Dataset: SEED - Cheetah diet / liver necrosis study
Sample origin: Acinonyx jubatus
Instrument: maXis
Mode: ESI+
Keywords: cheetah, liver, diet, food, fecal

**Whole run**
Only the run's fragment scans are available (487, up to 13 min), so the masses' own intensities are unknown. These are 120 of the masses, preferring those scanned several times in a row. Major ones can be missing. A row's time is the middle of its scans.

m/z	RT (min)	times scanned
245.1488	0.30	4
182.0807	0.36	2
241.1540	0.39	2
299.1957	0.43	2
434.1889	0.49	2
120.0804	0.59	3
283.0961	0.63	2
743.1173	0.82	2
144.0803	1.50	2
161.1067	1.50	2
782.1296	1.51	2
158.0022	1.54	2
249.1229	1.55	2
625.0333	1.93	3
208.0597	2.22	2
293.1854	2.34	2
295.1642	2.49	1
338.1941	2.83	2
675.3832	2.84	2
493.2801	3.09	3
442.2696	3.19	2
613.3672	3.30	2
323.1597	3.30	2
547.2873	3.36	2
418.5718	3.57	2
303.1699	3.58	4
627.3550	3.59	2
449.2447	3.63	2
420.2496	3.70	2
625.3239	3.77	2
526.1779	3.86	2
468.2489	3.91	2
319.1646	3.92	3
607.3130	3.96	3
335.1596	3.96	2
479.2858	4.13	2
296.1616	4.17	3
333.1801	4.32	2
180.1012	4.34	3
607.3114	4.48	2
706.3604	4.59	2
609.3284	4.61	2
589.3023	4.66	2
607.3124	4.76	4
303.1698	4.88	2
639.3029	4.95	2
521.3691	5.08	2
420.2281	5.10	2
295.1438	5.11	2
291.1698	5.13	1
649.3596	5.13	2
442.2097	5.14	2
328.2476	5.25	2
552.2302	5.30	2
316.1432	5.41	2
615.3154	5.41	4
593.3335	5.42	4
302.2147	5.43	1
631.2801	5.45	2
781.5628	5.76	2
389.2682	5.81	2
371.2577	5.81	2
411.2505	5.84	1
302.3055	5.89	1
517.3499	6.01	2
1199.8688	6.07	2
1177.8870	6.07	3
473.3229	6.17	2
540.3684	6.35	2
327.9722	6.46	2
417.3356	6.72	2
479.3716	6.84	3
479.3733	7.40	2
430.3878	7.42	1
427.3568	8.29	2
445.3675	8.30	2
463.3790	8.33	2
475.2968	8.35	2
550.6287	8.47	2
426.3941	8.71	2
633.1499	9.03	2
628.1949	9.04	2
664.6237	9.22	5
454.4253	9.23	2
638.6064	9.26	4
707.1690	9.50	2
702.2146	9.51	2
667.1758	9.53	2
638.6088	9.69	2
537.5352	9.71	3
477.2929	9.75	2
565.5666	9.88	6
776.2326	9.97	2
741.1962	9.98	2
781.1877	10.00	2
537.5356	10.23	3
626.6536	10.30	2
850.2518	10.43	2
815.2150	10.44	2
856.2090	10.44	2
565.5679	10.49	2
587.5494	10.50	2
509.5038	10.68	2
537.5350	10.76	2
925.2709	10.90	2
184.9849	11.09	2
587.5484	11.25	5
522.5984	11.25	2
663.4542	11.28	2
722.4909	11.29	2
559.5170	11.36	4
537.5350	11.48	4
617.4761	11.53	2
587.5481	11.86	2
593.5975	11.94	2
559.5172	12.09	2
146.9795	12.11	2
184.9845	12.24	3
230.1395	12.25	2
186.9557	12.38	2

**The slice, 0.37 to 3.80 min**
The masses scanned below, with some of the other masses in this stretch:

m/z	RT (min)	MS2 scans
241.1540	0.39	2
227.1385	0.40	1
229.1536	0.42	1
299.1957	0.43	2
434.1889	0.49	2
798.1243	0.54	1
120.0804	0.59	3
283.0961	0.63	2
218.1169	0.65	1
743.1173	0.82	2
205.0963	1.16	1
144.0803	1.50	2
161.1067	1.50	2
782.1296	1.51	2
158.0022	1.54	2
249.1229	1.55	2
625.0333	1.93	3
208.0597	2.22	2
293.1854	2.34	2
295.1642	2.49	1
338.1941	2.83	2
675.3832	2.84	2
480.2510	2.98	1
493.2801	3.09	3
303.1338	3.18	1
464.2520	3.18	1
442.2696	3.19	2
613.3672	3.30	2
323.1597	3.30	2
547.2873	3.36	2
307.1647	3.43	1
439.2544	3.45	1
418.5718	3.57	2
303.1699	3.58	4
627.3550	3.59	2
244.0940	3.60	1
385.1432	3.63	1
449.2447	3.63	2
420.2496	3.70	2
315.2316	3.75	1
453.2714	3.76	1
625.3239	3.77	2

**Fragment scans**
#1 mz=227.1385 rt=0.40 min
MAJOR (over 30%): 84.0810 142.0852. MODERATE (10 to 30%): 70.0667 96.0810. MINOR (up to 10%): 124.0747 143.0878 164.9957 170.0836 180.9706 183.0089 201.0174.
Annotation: Ion C11H19N2O3+, likely [M+H]+ of C11H18N2O3; structure open.
Peak assignments:
- m/z 142.0852 C7H12NO2+ (loss of C4H7NO)
- m/z 124.0747 C7H10NO+
- m/z 96.0810 C6H10N+
- m/z 84.0810 C5H10N+

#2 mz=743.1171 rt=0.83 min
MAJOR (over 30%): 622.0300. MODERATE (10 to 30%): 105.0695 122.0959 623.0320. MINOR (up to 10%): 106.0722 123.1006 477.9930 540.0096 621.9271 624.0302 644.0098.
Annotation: Fragments with one fitting formula: 122.0959 C8H12N+, 105.0695 C8H9+. Formula: undetermined. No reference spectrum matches.

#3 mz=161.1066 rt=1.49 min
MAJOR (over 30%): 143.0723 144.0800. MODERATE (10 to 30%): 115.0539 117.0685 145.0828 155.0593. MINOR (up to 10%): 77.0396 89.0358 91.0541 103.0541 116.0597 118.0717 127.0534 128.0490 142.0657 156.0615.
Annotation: [M+H]+ of C10H12N2, probably Tryptamine, NCCc1c[nH]c2ccccc12.
Peak assignments:
- m/z 144.0800 C10H10N+ (loss of NH3)
- m/z 143.0723 C10H9N+•
- m/z 115.0539 C9H7+ (loss of CH6N2)
- m/z 91.0541 C7H7+ (loss of C3H6N2)
Ranked candidates for C10H12N2 [M+H]+:
- Tryptamine, NCCc1c[nH]c2ccccc12 (0.83)
- not listed (0.17)

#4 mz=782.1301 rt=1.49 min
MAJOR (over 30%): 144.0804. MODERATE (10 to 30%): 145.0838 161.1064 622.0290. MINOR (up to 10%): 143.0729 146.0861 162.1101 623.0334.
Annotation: Fragments with one fitting formula: 161.1064 C10H13N2+, 144.0804 C10H10N+. Formula: undetermined. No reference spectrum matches.

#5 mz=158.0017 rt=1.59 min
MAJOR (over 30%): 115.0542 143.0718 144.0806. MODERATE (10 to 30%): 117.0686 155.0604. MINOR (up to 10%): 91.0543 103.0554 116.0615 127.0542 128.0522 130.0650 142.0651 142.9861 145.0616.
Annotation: Formula: undetermined. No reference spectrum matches.

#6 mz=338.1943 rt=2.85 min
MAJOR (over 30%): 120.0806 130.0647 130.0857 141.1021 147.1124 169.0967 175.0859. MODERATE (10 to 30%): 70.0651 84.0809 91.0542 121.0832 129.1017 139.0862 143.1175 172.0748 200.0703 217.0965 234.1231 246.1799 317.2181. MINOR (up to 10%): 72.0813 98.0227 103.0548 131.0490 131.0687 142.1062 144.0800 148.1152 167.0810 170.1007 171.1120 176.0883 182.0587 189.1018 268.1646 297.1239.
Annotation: Fragments with one fitting formula: 147.1124 C6H15N2O2+, 144.0800 C10H10N+, 141.1021 C7H13N2O+, 130.0647 C9H8N+, 120.0806 C8H10N+, 103.0548 C8H7+, 91.0542 C7H7+, 84.0809 C5H10N+, 72.0813 C4H10N+, 70.0651 C4H8N+. Formula: undetermined. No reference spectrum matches.

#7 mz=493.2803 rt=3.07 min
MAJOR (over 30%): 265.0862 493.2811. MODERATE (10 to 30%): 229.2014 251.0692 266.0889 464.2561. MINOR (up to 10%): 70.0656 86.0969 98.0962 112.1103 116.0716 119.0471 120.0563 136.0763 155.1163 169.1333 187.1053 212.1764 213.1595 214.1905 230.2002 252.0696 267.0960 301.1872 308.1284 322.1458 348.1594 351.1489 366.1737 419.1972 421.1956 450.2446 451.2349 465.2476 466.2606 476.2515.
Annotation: Tentatively O=C1C2c3cc(ccc3OC2c2ccc(O)cc2)C2CC(O)=NCCCN1CCCCNCCCN2 or a related isomer (C28H36N4O4, [M+H]+).
Peak assignments:
- m/z 493.2811 precursor
- m/z 476.2515 C28H34N3O4+ (loss of NH3)
- m/z 465.2476 C26H33N4O4+ (loss of C2H4)
- m/z 464.2561 C27H34N3O4+ (loss of CH3N)
- m/z 451.2349 C25H31N4O4+ (loss of C3H6)
- m/z 419.1972 C25H27N2O4+ (loss of C3H10N2)
- m/z 348.1594 C22H22NO3+
- m/z 308.1284 C19H18NO3+
- m/z 301.1872 C13H25N4O4+
- m/z 265.0862 C17H13O3+
- m/z 251.0692 C16H11O3+
- m/z 229.2014 C11H25N4O+
- m/z 214.1905 C11H24N3O+
- m/z 213.1595 C11H21N2O2+
- m/z 169.1333 C9H17N2O+
- m/z 136.0763 C8H10NO+
- m/z 98.0962 C6H12N+
- m/z 86.0969 C5H12N+
- m/z 70.0656 C4H8N+
Ranked candidates for C28H36N4O4 [M+H]+:
- O=C1C2c3cc(ccc3OC2c2ccc(O)cc2)C2CC(O)=NCCCN1CCCCNCCCN2 (0.35)
- O=C1CC2NCCCNCCCCN(CCCN1)C(=O)C=Cc1ccc(O)c(c1)Oc1ccc2cc1 (0.12)
- O=C1CC2NCCCNCCCCN(CCCN1)C(=O)C1c3c(cccc32)OC1c1ccc(O)cc1 (0.11)
- O=C1CC2NCCCCNCCCN(CCCN1)C(=O)C1c3cc2ccc3OC1c1ccc(O)cc1 (0.06)
- not listed (0.36)

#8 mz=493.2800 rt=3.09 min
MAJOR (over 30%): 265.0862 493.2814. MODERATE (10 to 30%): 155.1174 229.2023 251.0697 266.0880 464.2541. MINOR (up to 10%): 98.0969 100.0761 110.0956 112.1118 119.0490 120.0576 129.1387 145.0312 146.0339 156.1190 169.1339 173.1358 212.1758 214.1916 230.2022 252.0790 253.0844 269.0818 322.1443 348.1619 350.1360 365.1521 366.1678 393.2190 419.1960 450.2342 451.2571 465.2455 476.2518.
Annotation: Tentatively O=C1C2c3cc(ccc3OC2c2ccc(O)cc2)C2CC(O)=NCCCN1CCCCNCCCN2 or a related isomer (C28H36N4O4, [M+H]+).
Peak assignments:
- m/z 493.2814 precursor
- m/z 476.2518 C28H34N3O4+ (loss of NH3)
- m/z 464.2541 C27H34N3O4+ (loss of CH3N)
- m/z 451.2571 C27H35N2O4+ (loss of CH2N2)
- m/z 419.1960 C25H27N2O4+ (loss of C3H10N2)
- m/z 322.1443 C20H20NO3+
- m/z 265.0862 C17H13O3+
- m/z 253.0844 C16H13O3+
- m/z 252.0790 C19H10N+
- m/z 251.0697 C16H11O3+
- m/z 229.2023 C11H25N4O+
- m/z 214.1916 C11H24N3O+
- m/z 212.1758 C11H22N3O+
- m/z 169.1339 C9H17N2O+
- m/z 155.1174 C8H15N2O+
- m/z 129.1387 C7H17N2+
- m/z 119.0490 C8H7O+
- m/z 112.1118 C7H14N+
- m/z 98.0969 C6H12N+
Ranked candidates for C28H36N4O4 [M+H]+:
- O=C1C2c3cc(ccc3OC2c2ccc(O)cc2)C2CC(O)=NCCCN1CCCCNCCCN2 (0.35)
- O=C1CC2NCCCNCCCCN(CCCN1)C(=O)C=Cc1ccc(O)c(c1)Oc1ccc2cc1 (0.12)
- O=C1CC2NCCCNCCCCN(CCCN1)C(=O)C1c3c(cccc32)OC1c1ccc(O)cc1 (0.11)
- O=C1CC2NCCCCNCCCN(CCCN1)C(=O)C1c3cc2ccc3OC1c1ccc(O)cc1 (0.06)
- not listed (0.36)

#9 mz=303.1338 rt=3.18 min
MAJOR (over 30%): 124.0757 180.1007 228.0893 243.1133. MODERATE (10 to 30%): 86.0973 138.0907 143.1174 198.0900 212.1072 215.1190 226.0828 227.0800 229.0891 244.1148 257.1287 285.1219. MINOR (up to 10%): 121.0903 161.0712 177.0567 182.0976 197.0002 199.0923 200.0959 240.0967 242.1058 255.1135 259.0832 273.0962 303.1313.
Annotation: C16H19N2O4+ fits the precursor's mass; [M+H]+ of C16H18N2O4. Structure not assigned.
Peak assignments:
- m/z 303.1313 precursor
- m/z 285.1219 C16H17N2O3+ (loss of H2O)
- m/z 257.1287 C15H17N2O2+ (loss of CH2O2)
- m/z 255.1135 C15H15N2O2+ (loss of CH4O2)
- m/z 243.1133 C14H15N2O2+ (loss of C2H4O2)
- m/z 228.0893 C13H12N2O2+•
- m/z 227.0800 C13H11N2O2+ (loss of C3H8O2)
- m/z 212.1072 C14H14NO+ (loss of C2H5NO3)
- m/z 198.0900 C13H12NO+
- m/z 180.1007 C10H14NO2+
- m/z 161.0712 C9H9N2O+
- m/z 138.0907 C8H12NO+
- m/z 124.0757 C7H10NO+

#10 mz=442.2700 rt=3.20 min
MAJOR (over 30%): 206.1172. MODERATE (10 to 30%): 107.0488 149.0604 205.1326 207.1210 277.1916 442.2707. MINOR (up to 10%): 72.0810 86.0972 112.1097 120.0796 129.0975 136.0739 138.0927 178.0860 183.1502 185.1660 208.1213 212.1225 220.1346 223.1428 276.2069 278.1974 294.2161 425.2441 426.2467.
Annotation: Ion C25H36N3O4+, likely [M+H]+ of C25H35N3O4; structure open. Class: Phenols.
Peak assignments:
- m/z 442.2707 precursor
- m/z 425.2441 C25H33N2O4+ (loss of NH3)
- m/z 294.2161 C16H28N3O2+
- m/z 277.1916 C16H25N2O2+
- m/z 276.2069 C16H26N3O+
- m/z 223.1428 C12H19N2O2+
- m/z 206.1172 C12H16NO2+
- m/z 205.1326 C12H17N2O+
- m/z 107.0488 C7H7O+
Ranked candidates for C25H35N3O4 [M+H]+:
- NCCCCN(CCCNC(=O)CCc1ccc(O)cc1)C(=O)CCc1ccc(O)cc1 (in silico) (0.11)
- O=C(CCc1ccc(O)cc1)NCCCCNCCCNC(=O)CCc1ccc(O)cc1 (in silico) (0.05)
- not listed (0.84)

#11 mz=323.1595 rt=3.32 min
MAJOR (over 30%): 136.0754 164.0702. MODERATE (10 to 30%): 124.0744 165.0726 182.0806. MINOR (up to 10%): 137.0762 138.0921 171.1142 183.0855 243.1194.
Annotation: Best ion formula, uncertain: C16H23N2O5+.
Peak assignments:
- m/z 182.0806 C9H12NO3+
- m/z 164.0702 C9H10NO2+
- m/z 136.0754 C8H10NO+
- m/z 124.0744 C7H10NO+

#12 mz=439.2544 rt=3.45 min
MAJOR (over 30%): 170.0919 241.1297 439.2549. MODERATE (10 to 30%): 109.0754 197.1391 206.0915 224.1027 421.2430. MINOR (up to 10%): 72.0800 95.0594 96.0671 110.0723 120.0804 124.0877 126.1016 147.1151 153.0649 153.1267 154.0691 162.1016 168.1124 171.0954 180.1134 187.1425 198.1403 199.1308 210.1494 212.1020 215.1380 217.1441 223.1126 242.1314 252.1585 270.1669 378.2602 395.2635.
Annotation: Ion C21H35N4O6+, likely [M+H]+ of C21H34N4O6; structure open.
Peak assignments:
- m/z 439.2549 precursor
- m/z 421.2430 C21H33N4O5+ (loss of H2O)
- m/z 395.2635 C20H35N4O4+ (loss of CO2)
- m/z 241.1297 C10H17N4O3+
- m/z 224.1027 C10H14N3O3+
- m/z 215.1380 C10H19N2O3+
- m/z 206.0915 C10H12N3O2+
- m/z 197.1391 C9H17N4O+
- m/z 187.1425 C9H19N2O2+
- m/z 180.1134 C9H14N3O+
- m/z 170.0919 C7H12N3O2+
- m/z 153.1267 C10H17O+
- m/z 153.0649 C7H9N2O2+
- m/z 126.1016 C6H12N3+
- m/z 120.0804 C8H10N+
- m/z 109.0754 C6H9N2+

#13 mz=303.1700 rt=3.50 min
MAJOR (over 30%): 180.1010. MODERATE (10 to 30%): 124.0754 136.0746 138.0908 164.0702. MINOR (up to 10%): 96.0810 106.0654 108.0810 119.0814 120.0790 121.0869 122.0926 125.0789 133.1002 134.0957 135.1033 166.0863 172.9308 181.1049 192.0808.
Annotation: Best ion formula, uncertain: C17H23N2O3+.
Peak assignments:
- m/z 180.1010 C10H14NO2+
- m/z 166.0863 C9H12NO2+
- m/z 164.0702 C9H10NO2+
- m/z 138.0908 C8H12NO+
- m/z 136.0746 C8H10NO+
- m/z 134.0957 C9H12N+
- m/z 124.0754 C7H10NO+
- m/z 96.0810 C6H10N+

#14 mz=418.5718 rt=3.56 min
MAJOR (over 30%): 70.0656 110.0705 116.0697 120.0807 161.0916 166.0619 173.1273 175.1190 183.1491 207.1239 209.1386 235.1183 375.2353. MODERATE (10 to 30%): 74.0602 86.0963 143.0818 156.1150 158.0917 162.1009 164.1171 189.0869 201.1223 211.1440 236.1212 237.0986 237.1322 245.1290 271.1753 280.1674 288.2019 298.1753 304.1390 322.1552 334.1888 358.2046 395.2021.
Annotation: Fragments with one fitting formula: 164.1171 C9H14N3+, 161.0916 C6H13N2O3+, 158.0917 C6H12N3O2+, 120.0807 C8H10N+, 116.0697 C5H10NO2+, 110.0705 C5H8N3+, 86.0963 C5H12N+, 74.0602 C3H8NO+, 70.0656 C4H8N+. Formula: undetermined. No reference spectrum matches.

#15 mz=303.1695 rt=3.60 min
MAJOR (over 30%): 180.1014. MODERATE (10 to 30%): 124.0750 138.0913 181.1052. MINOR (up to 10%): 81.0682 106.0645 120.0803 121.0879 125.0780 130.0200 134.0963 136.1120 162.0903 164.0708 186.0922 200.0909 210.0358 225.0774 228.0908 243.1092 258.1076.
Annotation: Best ion formula, uncertain: C17H23N2O3+.
Peak assignments:
- m/z 180.1014 C10H14NO2+
- m/z 162.0903 C10H12NO+
- m/z 138.0913 C8H12NO+
- m/z 124.0750 C7H10NO+
- m/z 120.0803 C8H10N+
- m/z 106.0645 C7H8N+

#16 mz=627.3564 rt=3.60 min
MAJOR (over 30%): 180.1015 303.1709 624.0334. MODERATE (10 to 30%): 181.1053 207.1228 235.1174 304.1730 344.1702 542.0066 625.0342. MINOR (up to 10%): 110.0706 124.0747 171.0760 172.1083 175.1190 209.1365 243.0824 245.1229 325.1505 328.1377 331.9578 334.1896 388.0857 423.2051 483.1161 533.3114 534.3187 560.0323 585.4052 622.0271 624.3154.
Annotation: Fragments with one fitting formula: 171.0760 C7H11N2O3+, 110.0706 C5H8N3+. Formula: undetermined. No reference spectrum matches.

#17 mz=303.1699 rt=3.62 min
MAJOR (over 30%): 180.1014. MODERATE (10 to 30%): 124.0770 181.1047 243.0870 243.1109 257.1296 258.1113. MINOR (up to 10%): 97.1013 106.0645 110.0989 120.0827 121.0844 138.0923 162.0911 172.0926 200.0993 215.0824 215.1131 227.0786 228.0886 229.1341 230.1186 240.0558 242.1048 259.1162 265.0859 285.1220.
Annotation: Ion C17H23N2O3+, likely [M+H]+ of C17H22N2O3; structure open.
Peak assignments:
- m/z 258.1113 C15H16NO3+ (loss of C2H7N)
- m/z 243.1109 C14H15N2O2+ (loss of C3H8O)
- m/z 243.0870 C14H13NO3+•
- m/z 229.1341 C14H17N2O+ (loss of C3H6O2)
- m/z 180.1014 C10H14NO2+
- m/z 162.0911 C10H12NO+
- m/z 106.0645 C7H8N+
- m/z 97.1013 C7H13+

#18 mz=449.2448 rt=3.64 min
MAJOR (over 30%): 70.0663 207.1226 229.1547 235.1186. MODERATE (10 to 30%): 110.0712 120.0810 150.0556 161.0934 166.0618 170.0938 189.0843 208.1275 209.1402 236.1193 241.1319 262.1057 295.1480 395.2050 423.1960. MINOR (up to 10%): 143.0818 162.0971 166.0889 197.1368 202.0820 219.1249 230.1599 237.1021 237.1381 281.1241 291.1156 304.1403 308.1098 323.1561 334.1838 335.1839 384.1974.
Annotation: Probably not a sample metabolite as such: magnesium adduct ion, MgC17H37N4O8+.

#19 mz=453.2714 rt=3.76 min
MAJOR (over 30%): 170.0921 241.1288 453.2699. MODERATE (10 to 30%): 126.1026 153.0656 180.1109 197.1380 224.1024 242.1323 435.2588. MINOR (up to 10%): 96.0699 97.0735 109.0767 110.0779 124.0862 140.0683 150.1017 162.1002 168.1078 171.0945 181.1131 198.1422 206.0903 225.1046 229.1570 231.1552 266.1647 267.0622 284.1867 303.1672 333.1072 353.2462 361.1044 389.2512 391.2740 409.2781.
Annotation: Ion C22H37N4O6+, likely [M+H]+ of C22H36N4O6; structure open. Class: Peptidomimetics.
Peak assignments:
- m/z 453.2699 precursor
- m/z 435.2588 C22H35N4O5+ (loss of H2O)
- m/z 409.2781 C21H37N4O4+ (loss of CO2)
- m/z 241.1288 C10H17N4O3+
- m/z 224.1024 C10H14N3O3+
- m/z 170.0921 C7H12N3O2+
- m/z 153.0656 C7H9N2O2+
- m/z 150.1017 C8H12N3+
- m/z 126.1026 C6H12N3+
- m/z 124.0862 C6H10N3+
- m/z 109.0767 C6H9N2+
Ranked candidates for C22H36N4O6 [M+H]+:
- Cn1cncc1CC(NC(=O)CCNC(=O)CCCCCCCCCCC(=O)O)C(=O)O (in silico) (0.22)
- not listed (0.78)

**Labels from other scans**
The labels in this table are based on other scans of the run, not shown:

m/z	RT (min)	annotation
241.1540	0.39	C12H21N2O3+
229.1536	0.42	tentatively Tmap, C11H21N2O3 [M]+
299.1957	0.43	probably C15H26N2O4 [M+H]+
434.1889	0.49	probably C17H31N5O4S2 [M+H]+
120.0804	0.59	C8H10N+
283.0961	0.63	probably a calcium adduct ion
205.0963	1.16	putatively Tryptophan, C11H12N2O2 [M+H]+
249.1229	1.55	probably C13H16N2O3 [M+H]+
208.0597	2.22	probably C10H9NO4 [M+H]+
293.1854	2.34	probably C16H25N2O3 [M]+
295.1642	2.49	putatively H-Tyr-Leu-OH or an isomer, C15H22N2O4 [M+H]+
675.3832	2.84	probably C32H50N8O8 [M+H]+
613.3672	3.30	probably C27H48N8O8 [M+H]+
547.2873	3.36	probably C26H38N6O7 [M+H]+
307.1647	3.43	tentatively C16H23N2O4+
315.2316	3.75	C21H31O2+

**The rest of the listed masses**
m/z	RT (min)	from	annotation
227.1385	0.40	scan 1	probably C11H18N2O3 [M+H]+
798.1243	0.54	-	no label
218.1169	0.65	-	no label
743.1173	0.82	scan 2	no label
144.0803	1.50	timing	probably [M+H-NH3]+ of the molecule that gives 161.1067 (likely Tryptamine)
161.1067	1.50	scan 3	likely Tryptamine, C10H12N2 [M+H]+
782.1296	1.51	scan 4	no label
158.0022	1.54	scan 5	no label
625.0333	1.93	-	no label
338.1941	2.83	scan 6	no label
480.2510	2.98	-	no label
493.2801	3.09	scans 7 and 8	tentatively O=C1C2c3cc(ccc3OC2c2ccc(O)cc2)C2CC(O)=NCCCN1CCCCNCCCN2 or an isomer, C28H36N4O4 [M+H]+
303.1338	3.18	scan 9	probably C16H18N2O4 [M+H]+
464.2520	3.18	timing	probably [M+Na]+ of the molecule that gives 442.2696 (C25H35N3O4)
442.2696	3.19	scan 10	probably C25H35N3O4 [M+H]+
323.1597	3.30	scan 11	tentatively C16H23N2O5+
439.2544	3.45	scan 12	probably C21H34N4O6 [M+H]+
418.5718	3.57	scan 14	no label
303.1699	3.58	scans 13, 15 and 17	probably C17H22N2O3 [M+H]+
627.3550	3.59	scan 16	no label
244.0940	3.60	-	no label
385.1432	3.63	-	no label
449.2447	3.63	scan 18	probably a magnesium adduct ion
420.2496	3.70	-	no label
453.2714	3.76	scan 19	probably C22H36N4O6 [M+H]+
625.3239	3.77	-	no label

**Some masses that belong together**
- At 1.50 min, 2 masses probably come from one molecule, likely Tryptamine (C10H12N2): 161.1067 [M+H]+ and 144.0803 [M+H-NH3]+.
- At 3.19 min, 2 masses probably come from one molecule, C25H35N3O4: 442.2696 [M+H]+ and 464.2520 [M+Na]+.